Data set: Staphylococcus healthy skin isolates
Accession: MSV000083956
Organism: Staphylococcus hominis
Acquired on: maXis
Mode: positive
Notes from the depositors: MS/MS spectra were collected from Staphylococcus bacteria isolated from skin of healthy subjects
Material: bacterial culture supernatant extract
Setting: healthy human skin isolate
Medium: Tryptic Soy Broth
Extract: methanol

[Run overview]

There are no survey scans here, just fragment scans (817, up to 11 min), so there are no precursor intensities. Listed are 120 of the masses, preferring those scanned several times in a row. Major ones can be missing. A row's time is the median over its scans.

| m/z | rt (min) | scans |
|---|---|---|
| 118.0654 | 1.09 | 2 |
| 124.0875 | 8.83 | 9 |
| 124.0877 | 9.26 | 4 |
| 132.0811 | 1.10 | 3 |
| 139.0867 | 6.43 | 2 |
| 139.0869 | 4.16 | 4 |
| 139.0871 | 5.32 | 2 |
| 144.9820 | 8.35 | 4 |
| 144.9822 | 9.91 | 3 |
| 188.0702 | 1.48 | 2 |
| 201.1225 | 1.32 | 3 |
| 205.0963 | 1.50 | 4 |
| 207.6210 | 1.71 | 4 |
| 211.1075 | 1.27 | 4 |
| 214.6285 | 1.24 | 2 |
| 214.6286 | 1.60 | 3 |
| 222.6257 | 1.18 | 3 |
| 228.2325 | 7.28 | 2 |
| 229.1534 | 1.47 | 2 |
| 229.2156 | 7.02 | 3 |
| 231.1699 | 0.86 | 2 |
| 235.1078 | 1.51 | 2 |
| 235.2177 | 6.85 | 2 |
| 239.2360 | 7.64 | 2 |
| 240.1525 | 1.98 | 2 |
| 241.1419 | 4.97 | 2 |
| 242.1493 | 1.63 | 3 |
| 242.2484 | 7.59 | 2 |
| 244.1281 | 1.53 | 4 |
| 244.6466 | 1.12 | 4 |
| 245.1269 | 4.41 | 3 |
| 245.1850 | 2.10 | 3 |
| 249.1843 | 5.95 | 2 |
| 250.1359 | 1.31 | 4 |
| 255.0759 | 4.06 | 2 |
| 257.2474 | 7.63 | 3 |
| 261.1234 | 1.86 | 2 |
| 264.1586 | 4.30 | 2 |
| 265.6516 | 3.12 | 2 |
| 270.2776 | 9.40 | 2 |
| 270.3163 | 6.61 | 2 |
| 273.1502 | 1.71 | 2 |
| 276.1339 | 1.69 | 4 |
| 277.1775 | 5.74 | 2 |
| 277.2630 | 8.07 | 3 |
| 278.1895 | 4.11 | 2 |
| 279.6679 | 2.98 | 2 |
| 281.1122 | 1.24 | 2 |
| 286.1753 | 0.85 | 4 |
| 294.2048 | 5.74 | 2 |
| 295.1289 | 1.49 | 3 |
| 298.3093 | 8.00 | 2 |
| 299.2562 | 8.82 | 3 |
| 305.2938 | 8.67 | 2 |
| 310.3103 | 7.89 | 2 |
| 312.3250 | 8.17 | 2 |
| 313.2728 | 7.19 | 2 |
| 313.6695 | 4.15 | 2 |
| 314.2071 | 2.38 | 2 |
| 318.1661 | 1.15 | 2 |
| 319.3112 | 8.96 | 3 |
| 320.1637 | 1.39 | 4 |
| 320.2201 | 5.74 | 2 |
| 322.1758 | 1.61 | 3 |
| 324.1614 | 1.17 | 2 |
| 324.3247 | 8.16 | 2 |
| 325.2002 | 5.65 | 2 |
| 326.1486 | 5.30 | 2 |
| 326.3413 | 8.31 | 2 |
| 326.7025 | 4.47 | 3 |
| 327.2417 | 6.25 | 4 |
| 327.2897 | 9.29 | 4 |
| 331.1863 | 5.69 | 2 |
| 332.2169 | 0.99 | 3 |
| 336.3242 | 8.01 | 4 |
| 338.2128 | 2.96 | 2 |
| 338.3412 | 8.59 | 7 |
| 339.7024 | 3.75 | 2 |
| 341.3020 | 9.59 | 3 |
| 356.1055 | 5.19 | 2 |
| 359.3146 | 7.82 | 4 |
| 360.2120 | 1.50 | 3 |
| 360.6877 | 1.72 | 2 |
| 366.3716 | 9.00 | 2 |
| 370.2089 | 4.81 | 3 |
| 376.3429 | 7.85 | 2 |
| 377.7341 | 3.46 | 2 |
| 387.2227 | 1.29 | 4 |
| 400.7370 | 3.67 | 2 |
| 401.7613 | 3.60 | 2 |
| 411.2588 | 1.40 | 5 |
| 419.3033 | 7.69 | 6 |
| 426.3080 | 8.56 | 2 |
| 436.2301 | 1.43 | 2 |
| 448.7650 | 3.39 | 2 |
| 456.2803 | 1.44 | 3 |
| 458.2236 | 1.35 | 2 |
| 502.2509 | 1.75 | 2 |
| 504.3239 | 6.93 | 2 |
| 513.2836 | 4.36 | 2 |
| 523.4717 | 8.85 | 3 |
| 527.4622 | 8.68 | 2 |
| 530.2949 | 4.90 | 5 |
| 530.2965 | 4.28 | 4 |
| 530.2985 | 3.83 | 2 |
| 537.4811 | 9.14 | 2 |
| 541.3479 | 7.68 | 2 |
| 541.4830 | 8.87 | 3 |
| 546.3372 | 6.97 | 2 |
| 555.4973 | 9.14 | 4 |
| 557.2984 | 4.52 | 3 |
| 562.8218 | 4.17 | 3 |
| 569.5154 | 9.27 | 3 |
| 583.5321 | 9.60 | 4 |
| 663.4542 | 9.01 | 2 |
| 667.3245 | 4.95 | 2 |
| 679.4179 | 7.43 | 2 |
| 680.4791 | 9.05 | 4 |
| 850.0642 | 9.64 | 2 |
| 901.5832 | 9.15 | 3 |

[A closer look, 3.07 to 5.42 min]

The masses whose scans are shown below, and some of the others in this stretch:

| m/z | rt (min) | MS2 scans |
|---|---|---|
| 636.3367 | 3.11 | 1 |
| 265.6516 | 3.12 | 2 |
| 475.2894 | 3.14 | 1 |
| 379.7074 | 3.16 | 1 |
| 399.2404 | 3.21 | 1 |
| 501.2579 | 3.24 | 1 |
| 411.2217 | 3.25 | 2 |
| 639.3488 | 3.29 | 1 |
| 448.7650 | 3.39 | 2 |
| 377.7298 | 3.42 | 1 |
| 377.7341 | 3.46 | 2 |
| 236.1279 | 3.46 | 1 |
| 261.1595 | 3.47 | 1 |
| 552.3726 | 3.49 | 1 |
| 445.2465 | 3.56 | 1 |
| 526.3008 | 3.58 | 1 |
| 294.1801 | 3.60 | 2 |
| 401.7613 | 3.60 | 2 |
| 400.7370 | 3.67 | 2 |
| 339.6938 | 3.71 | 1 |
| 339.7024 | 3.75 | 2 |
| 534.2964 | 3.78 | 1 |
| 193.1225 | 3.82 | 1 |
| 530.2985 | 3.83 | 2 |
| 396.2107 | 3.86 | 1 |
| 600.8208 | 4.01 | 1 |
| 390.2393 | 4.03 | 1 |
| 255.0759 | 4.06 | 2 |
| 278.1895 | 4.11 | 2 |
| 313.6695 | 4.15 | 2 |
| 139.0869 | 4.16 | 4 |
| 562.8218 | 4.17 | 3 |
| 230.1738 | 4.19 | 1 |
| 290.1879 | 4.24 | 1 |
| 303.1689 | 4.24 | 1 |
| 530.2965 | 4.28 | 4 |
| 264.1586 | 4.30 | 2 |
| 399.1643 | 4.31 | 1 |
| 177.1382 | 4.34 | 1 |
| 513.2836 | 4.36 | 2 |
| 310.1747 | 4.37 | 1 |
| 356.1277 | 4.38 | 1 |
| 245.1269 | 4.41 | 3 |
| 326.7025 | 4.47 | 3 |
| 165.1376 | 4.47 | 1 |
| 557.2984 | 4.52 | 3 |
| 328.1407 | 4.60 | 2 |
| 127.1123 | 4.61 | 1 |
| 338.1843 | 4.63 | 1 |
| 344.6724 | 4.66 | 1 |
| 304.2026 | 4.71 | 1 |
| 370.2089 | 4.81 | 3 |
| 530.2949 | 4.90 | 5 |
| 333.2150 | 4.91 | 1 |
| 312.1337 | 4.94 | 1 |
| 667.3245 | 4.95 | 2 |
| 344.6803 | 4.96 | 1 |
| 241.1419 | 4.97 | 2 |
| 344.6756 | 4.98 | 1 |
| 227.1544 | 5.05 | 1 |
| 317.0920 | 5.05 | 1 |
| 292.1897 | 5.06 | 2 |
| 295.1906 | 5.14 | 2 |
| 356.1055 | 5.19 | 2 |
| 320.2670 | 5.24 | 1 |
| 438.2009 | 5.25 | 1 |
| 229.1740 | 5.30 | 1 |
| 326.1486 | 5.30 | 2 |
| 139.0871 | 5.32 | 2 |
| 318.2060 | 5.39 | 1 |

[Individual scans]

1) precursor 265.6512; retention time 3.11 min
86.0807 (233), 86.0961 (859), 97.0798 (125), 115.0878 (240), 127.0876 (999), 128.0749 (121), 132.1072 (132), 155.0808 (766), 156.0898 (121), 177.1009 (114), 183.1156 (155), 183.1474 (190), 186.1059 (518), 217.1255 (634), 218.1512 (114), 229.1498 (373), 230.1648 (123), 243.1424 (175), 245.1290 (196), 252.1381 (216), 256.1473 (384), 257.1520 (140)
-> Not annotated.

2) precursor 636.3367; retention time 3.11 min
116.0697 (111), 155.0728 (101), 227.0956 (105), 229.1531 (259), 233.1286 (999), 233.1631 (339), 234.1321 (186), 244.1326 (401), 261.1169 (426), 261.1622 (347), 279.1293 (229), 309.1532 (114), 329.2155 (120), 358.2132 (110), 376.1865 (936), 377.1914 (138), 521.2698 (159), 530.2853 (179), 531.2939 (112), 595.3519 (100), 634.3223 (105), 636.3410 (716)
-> Ion C34H46N5O7+, likely [M+H]+ of C34H45N5O7; structure open. This scan alone may not settle the call.
Ranked candidates for C34H45N5O7 [M+H]+:
- CC(C)CC(NC(=O)C(N)Cc1ccccc1)C(=O)N1CCCC1C(=O)NC(Cc1ccc(O)cc1)C(=O)N1CCCC1C(=O)O (in silico): 0.05
- CCC(C)C(NC(=O)C(N)Cc1ccccc1)C(=O)N1CCCC1C(=O)NC(Cc1ccc(O)cc1)C(=O)N1CCCC1C(=O)O (in silico): 0.05
- not listed: 0.90
Fragment ions:
- 636.3410 = C34H46N5O7+ precursor
- 531.2939 = C31H39N4O4+
- 329.2155 = C15H29N4O4+
- 309.1532 = C14H21N4O4+
- 279.1293 = C9H19N4O6+
- 261.1169 = C9H17N4O5+
- 244.1326 = C15H18NO2+
- 233.1286 = C13H17N2O2+
- 229.1531 = C11H21N2O3+
- 227.0956 = C5H15N4O6+
- 116.0697 = C5H10NO2+

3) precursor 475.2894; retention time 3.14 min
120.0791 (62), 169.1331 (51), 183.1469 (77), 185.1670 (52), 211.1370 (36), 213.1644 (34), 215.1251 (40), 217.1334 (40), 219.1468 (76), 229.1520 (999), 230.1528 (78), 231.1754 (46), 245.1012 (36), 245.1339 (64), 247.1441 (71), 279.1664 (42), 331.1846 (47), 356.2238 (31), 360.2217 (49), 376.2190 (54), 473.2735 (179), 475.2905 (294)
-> Best ion formula, uncertain: C23H40N4NaO5+. This ion alone may not settle the call.
Fragment ions:
- 475.2905 = C23H40N4NaO5+ precursor
- 360.2217 = C18H31N3NaO3+
- 331.1846 = C18H28NaO4+
- 231.1754 = C16H23O+
- 169.1331 = C9H17N2O+

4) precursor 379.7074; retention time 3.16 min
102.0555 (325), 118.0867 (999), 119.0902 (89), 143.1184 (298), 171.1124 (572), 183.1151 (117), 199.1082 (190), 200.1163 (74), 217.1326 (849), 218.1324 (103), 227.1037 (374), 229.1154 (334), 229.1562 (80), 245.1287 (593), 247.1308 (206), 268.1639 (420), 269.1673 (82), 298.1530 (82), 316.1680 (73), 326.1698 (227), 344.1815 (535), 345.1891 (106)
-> Low-mass fragments fit 118.0867 C5H12NO2+, 102.0555 C4H8NO2+.

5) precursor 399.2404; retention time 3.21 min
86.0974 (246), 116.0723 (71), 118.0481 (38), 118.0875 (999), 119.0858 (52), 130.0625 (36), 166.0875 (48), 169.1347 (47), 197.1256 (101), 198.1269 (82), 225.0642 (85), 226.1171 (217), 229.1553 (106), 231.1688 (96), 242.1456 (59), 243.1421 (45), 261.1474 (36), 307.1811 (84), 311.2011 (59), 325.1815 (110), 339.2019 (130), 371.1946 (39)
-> Low-mass fragments fit 119.0858 C9H11+, 118.0875 C5H12NO2+, 116.0723 C5H10NO2+, 86.0974 C5H12N+. Commonly read as 86.0974 (leucine or isoleucine immonium), though other structures fit.

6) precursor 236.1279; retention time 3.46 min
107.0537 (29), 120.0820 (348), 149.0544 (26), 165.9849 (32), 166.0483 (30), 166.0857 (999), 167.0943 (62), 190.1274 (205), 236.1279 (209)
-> Best ion formula, uncertain: C13H18NO3+. Likely class: Carboxylic acids and derivatives.
Ranked candidates for C13H17NO3 [M+H]+:
- 2-(2-methylpropanoylamino)-3-phenylpropanoic acid, CC(C)C(=O)NC(Cc1ccccc1)C(=O)O: 0.29
- Phe-C4:0, CCCC(=O)NC(Cc1ccccc1)C(=O)O: 0.16
- not listed: 0.55
Fragment ions:
- 236.1279 = C13H18NO3+ precursor
- 166.0857 = C9H12NO2+ loss of C4H6O
- 120.0820 = C8H10N+

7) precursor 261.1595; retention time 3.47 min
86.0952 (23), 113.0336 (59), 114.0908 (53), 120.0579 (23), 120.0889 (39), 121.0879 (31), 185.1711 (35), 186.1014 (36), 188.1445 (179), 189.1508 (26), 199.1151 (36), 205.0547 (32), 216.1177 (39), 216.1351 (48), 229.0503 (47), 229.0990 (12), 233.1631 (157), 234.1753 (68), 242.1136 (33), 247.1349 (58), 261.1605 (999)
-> Best ion formula, uncertain: C15H21N2O2+. This scan alone may not settle the call.
Fragment ions:
- 261.1605 = C15H21N2O2+ precursor
- 233.1631 = C14H21N2O+ loss of CO
- 188.1445 = C13H18N+ loss of C2H3NO2
- 114.0908 = C6H12NO+
- 113.0336 = C4H5N2O2+
- 86.0952 = C5H12N+

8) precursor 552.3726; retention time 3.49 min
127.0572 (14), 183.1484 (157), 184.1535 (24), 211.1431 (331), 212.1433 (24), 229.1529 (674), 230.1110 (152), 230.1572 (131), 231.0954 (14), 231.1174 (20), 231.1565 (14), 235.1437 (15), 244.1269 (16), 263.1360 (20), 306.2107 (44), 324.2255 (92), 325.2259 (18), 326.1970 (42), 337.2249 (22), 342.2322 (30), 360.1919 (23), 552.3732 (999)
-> Ion C28H50N5O6+, likely [M+H]+ of C28H49N5O6; structure open.
Ranked candidates for C28H49N5O6 [M+H]+:
- CC(C)CC(N)C(=O)N1CCCC1C(=O)NC(CC(C)C)C(=O)N1CCCC1C(=O)NC(CC(C)C)C(=O)O: 0.33
- CCC(C)C(N)C(=O)N1CCCC1C(=O)NC(C(=O)N1CCCC1C(=O)NC(C(=O)O)C(C)CC)C(C)CC (in silico): 0.10
- not listed: 0.57
Fragment ions:
- 552.3732 = C28H50N5O6+ precursor
- 342.2322 = C12H32N5O6+
- 326.1970 = C17H28NO5+
- 306.2107 = C12H28N5O4+
- 229.1529 = C11H21N2O3+
- 211.1431 = C11H19N2O2+
- 183.1484 = C10H19N2O+

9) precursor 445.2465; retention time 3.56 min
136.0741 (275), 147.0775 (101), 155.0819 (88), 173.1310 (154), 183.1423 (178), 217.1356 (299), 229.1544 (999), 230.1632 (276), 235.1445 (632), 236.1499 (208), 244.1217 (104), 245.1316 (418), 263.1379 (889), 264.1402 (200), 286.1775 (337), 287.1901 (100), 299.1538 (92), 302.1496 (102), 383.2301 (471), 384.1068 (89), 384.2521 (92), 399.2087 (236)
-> Candidate ion formulas, none certain: C28H33N2O3+ 0.46. Neutral losses: C2H6O to 399.2087.

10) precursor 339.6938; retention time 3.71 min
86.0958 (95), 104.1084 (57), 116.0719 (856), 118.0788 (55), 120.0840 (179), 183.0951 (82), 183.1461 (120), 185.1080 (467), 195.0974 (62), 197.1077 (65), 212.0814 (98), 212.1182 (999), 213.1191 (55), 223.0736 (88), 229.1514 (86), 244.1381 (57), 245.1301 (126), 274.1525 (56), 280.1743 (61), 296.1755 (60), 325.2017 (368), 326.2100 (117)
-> Low-mass fragments fit 116.0719 C5H10NO2+, 104.1084 C5H14NO+, 86.0958 C5H12N+.

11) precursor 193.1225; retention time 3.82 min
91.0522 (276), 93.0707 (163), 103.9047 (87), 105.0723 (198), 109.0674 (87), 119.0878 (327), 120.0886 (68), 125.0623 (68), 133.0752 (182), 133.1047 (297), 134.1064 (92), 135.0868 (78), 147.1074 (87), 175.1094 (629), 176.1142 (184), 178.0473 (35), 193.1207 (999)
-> Best ion formula, uncertain: C12H17O2+. This scan alone may not settle the call.

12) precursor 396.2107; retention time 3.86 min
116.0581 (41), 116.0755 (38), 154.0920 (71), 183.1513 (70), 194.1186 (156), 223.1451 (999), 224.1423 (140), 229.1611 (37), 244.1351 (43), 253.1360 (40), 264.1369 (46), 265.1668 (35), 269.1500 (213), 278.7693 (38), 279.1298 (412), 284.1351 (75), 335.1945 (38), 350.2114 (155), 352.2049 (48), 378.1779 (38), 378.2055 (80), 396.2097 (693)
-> Best ion formula, uncertain: C19H30N3O6+.
Fragment ions:
- 396.2097 = C19H30N3O6+ precursor
- 378.2055 = C19H28N3O5+ loss of H2O
- 244.1351 = C15H18NO2+
- 224.1423 = C16H18N+
- 223.1451 = C12H19N2O2+
- 194.1186 = C11H16NO2+

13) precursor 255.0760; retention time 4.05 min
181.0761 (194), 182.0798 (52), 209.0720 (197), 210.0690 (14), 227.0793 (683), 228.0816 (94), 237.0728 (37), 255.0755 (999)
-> Ion C14H11N2O3+, likely [M+H]+ of C14H10N2O3; structure open.
Ranked candidates for C14H10N2O3 [M+H]+:
- 9H-Pyrido(3,4-b)indole-3-carboxylic acid, 1-acetyl-, CC(=O)c1nc(C(=O)O)cc2c1[nH]c1ccccc12: 0.15
- O=C(O)c1cc2c([nH]c3ccccc32)c(C=CO)n1 (in silico): 0.10
- not listed: 0.75
Fragment ions:
- 255.0755 = C14H11N2O3+ precursor
- 227.0793 = C13H11N2O2+ loss of CO
- 209.0720 = C13H9N2O+ loss of CH2O2
- 181.0761 = C12H9N2+ loss of C2H2O3

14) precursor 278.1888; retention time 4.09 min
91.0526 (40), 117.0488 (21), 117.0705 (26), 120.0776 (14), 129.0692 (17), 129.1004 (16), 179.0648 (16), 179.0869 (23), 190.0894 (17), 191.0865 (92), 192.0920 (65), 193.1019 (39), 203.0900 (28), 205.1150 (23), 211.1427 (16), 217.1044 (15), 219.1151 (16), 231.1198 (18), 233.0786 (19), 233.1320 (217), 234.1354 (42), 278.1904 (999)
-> Ion formula C20H24N+; adduct and structure open.
Fragment ions:
- 278.1904 = C20H24N+ precursor
- 233.1320 = C18H17+ loss of C2H7N
- 219.1151 = C17H15+ loss of C3H9N
- 193.1019 = C15H13+ loss of C5H11N
- 191.0865 = C15H11+ loss of C5H13N
- 179.0869 = C14H11+ loss of C6H13N
- 129.0692 = C10H9+
- 117.0705 = C9H9+
- 91.0526 = C7H7+

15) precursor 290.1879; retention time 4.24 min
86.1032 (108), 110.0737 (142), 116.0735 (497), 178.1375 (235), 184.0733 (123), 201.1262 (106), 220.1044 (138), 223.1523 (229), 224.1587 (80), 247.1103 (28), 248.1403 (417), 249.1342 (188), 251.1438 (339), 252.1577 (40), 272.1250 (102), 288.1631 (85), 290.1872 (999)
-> Candidate ion formulas, none certain: C14H29NO3P+ 0.24. Neutral losses: C3H6 to 248.1403.

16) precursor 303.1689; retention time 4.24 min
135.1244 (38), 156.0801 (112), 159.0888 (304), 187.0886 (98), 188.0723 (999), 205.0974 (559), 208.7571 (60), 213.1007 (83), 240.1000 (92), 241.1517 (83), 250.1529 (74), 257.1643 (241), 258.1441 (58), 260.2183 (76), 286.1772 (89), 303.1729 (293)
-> Ion C17H23N2O3+, likely [M+H]+ of C17H22N2O3; structure open.
Fragment ions:
- 303.1729 = C17H23N2O3+ precursor
- 257.1643 = C16H21N2O+ loss of CH2O2
- 240.1000 = C15H14NO2+
- 213.1007 = C13H13N2O+ loss of C4H10O2
- 205.0974 = C11H13N2O2+ loss of C6H10O
- 188.0723 = C11H10NO2+
- 156.0801 = C11H10N+

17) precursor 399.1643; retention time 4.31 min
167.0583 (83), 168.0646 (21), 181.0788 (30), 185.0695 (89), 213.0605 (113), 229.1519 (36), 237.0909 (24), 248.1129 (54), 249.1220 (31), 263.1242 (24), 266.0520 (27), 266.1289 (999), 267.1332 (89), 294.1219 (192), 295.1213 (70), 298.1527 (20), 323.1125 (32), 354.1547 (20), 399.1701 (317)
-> Ion C20H23N4O5+, likely [M+H]+ of C20H22N4O5; structure open.
Ranked candidates for C20H22N4O5 [M+H]+:
- CC(C)C(NC(=O)c1cc2c(cn1)[nH]c1ccccc12)C(=O)NC(CO)C(=O)O (in silico): 0.21
- not listed: 0.79
Fragment ions:
- 399.1701 = C20H23N4O5+ precursor
- 295.1213 = C16H15N4O2+
- 294.1219 = C17H16N3O2+
- 266.1289 = C16H16N3O+
- 213.0605 = C7H9N4O4+
- 185.0695 = C11H9N2O+
- 167.0583 = C11H7N2+

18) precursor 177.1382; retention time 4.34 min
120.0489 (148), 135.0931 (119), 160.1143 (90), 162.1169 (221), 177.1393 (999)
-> Ion C11H17N2+, likely [M+H]+ of C11H16N2; structure open.
Fragment ions:
- 177.1393 = C11H17N2+ precursor
- 135.0931 = C8H11N2+ loss of C3H6

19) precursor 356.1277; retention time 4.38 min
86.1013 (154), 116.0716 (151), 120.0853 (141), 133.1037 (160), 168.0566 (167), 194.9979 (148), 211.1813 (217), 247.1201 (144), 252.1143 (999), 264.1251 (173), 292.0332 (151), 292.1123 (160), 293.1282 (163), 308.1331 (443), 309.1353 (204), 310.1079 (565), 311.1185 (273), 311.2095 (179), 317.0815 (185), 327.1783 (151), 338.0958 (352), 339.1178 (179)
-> Neutral losses: CH2O2 + H2O to 292.1123. Low-mass fragments fit 116.0716 C5H10NO2+.

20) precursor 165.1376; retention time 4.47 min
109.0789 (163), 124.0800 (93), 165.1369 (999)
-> Best ion formula, uncertain: C10H17N2+. This scan alone may not settle the call.

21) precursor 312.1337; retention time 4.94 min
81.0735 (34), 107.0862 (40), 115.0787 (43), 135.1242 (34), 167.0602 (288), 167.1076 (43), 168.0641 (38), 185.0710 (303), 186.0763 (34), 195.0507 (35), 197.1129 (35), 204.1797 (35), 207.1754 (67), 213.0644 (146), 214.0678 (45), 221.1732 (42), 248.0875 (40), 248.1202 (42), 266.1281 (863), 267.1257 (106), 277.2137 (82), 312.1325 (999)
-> Ion C17H18N3O3+, likely [M+H]+ of C17H17N3O3; structure open.
Ranked candidates for C17H17N3O3 [M+H]+:
- CC(C)C(NC(=O)c1nccc2c1[nH]c1ccccc12)C(=O)O (in silico): 0.09
- CC(C)C(NC(=O)c1cc2c(cn1)[nH]c1ccccc12)C(=O)O: 0.05
- not listed: 0.86
Fragment ions:
- 312.1325 = C17H18N3O3+ precursor
- 266.1281 = C16H16N3O+ loss of CH2O2
- 248.1202 = C16H14N3+ loss of CH2O2 + H2O
- 213.0644 = C12H9N2O2+ loss of C5H9NO
- 185.0710 = C11H9N2O+
- 167.0602 = C11H7N2+
- 107.0862 = C8H11+

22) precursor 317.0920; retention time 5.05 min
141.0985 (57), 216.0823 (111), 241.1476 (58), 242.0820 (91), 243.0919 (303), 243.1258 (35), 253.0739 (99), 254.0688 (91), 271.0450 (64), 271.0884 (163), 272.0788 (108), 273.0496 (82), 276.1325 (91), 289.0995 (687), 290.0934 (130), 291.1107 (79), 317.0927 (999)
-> Ion C19H13N2O3+, likely [M+H]+ of C19H12N2O3; structure open.
Ranked candidates for C19H12N2O3 [M+H]+:
- 1-benzoyl-9H-pyrido[3,4-b]indole-3-carboxylic acid, O=C(O)c1cc2c([nH]c3ccccc32)c(C(=O)c2ccccc2)n1: 0.16
- not listed: 0.84
Fragment ions:
- 317.0927 = C19H13N2O3+ precursor
- 289.0995 = C18H13N2O2+ loss of CO
- 271.0884 = C18H11N2O+ loss of CH2O2
- 243.0919 = C17H11N2+ loss of C2H2O3
- 216.0823 = C16H10N+

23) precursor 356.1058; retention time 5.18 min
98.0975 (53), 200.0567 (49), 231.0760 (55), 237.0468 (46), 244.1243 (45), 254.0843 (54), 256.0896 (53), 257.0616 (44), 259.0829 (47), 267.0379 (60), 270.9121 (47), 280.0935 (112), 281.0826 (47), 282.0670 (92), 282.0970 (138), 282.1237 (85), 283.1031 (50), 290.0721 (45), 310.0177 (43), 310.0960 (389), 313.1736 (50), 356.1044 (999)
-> Best ion formula, uncertain: C21H14N3O3+. This scan alone may not settle the call.

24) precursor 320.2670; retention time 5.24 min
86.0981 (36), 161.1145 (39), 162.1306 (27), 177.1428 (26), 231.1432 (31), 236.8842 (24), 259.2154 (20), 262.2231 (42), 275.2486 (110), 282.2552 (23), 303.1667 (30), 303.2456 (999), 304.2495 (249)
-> Ion C19H34N3O+, likely [M+H]+ of C19H33N3O; structure open.
Ranked candidates for C19H33N3O [M+H]+:
- CC(C)CC(CCN(C(C)C)C(C)C)(C(N)=O)c1ccccn1: 0.23
- 3-tetradecylpyrazine-2-carboxamide, CCCCCCCCCCCCCCc1nccnc1C(N)=O: 0.06
- not listed: 0.71
Fragment ions:
- 303.2456 = C19H31N2O+ loss of NH3
- 275.2486 = C18H31N2+ loss of CH3NO

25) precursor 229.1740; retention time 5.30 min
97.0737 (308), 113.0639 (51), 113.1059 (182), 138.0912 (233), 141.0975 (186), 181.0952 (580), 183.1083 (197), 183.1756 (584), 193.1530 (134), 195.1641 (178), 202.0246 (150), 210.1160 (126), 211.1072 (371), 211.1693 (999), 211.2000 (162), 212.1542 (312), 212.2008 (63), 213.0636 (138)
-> Neutral losses: 2 H2O to 193.1530. Low-mass fragments fit 113.1059 C6H13N2+.

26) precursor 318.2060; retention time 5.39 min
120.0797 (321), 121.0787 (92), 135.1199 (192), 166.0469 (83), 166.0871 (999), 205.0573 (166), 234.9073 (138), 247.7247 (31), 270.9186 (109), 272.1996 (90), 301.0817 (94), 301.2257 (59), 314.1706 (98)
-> Ion formula C19H28NO3+; adduct and structure open.
Fragment ions:
- 272.1996 = C18H26NO+ loss of CH2O2
- 166.0871 = C9H12NO2+
- 120.0797 = C8H10N+

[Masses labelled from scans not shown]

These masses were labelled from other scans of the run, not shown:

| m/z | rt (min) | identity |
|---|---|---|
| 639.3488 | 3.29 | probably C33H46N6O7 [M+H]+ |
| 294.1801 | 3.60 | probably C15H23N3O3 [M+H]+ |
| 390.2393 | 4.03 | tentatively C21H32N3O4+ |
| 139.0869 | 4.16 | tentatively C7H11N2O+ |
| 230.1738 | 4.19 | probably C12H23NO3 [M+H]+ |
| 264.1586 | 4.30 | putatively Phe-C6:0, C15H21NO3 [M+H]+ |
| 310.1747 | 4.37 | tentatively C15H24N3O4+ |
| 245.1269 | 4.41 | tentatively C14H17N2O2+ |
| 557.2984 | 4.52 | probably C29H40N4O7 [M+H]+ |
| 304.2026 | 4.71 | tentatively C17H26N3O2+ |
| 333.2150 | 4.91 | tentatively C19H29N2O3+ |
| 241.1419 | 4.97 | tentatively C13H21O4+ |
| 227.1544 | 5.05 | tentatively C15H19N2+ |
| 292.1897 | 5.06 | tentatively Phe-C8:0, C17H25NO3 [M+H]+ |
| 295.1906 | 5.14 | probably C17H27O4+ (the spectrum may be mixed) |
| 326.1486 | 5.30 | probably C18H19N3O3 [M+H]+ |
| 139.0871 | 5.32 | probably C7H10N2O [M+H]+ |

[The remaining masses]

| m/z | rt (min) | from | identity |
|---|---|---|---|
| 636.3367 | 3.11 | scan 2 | probably C34H45N5O7 [M+H]+ |
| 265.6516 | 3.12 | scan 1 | unassigned |
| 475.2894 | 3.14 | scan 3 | tentatively C23H40N4NaO5+ |
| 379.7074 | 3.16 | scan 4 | unassigned |
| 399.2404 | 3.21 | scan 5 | unassigned |
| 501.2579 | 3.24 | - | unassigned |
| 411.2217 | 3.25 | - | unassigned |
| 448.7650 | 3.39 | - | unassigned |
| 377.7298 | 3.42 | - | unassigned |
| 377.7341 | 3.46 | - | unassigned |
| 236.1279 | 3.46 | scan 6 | tentatively C13H18NO3+ |
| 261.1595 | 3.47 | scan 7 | tentatively C15H21N2O2+ |
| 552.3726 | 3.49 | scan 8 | probably C28H49N5O6 [M+H]+ |
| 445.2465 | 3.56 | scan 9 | unassigned |
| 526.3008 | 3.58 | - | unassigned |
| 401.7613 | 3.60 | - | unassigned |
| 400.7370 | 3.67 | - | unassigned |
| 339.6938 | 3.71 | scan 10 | unassigned |
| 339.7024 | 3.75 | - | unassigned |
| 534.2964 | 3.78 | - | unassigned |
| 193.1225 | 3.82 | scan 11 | tentatively C12H17O2+ |
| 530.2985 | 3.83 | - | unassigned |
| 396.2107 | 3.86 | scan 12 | tentatively C19H30N3O6+ |
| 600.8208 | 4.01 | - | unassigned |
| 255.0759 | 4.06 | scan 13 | probably C14H10N2O3 [M+H]+ |
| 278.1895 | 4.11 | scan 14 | C20H24N+ |
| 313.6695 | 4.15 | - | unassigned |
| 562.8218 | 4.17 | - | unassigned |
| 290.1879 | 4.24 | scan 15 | unassigned |
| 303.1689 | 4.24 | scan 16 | probably C17H22N2O3 [M+H]+ |
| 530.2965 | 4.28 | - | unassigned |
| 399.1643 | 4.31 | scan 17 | probably C20H22N4O5 [M+H]+ |
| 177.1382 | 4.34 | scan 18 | probably C11H16N2 [M+H]+ |
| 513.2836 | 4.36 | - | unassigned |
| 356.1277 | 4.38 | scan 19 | unassigned |
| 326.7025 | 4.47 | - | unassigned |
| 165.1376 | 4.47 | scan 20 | tentatively C10H17N2+ |
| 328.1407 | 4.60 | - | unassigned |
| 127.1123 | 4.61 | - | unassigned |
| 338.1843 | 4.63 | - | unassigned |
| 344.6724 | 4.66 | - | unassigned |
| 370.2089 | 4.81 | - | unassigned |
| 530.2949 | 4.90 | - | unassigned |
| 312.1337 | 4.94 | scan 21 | probably C17H17N3O3 [M+H]+ |
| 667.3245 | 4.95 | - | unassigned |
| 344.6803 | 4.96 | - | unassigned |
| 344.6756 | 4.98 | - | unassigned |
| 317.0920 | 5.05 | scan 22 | probably C19H12N2O3 [M+H]+ |
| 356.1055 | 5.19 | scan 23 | tentatively C21H14N3O3+ |
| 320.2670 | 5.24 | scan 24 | probably C19H33N3O [M+H]+ |
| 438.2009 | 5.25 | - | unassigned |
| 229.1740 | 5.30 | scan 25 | unassigned |
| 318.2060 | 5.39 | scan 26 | C19H28NO3+ |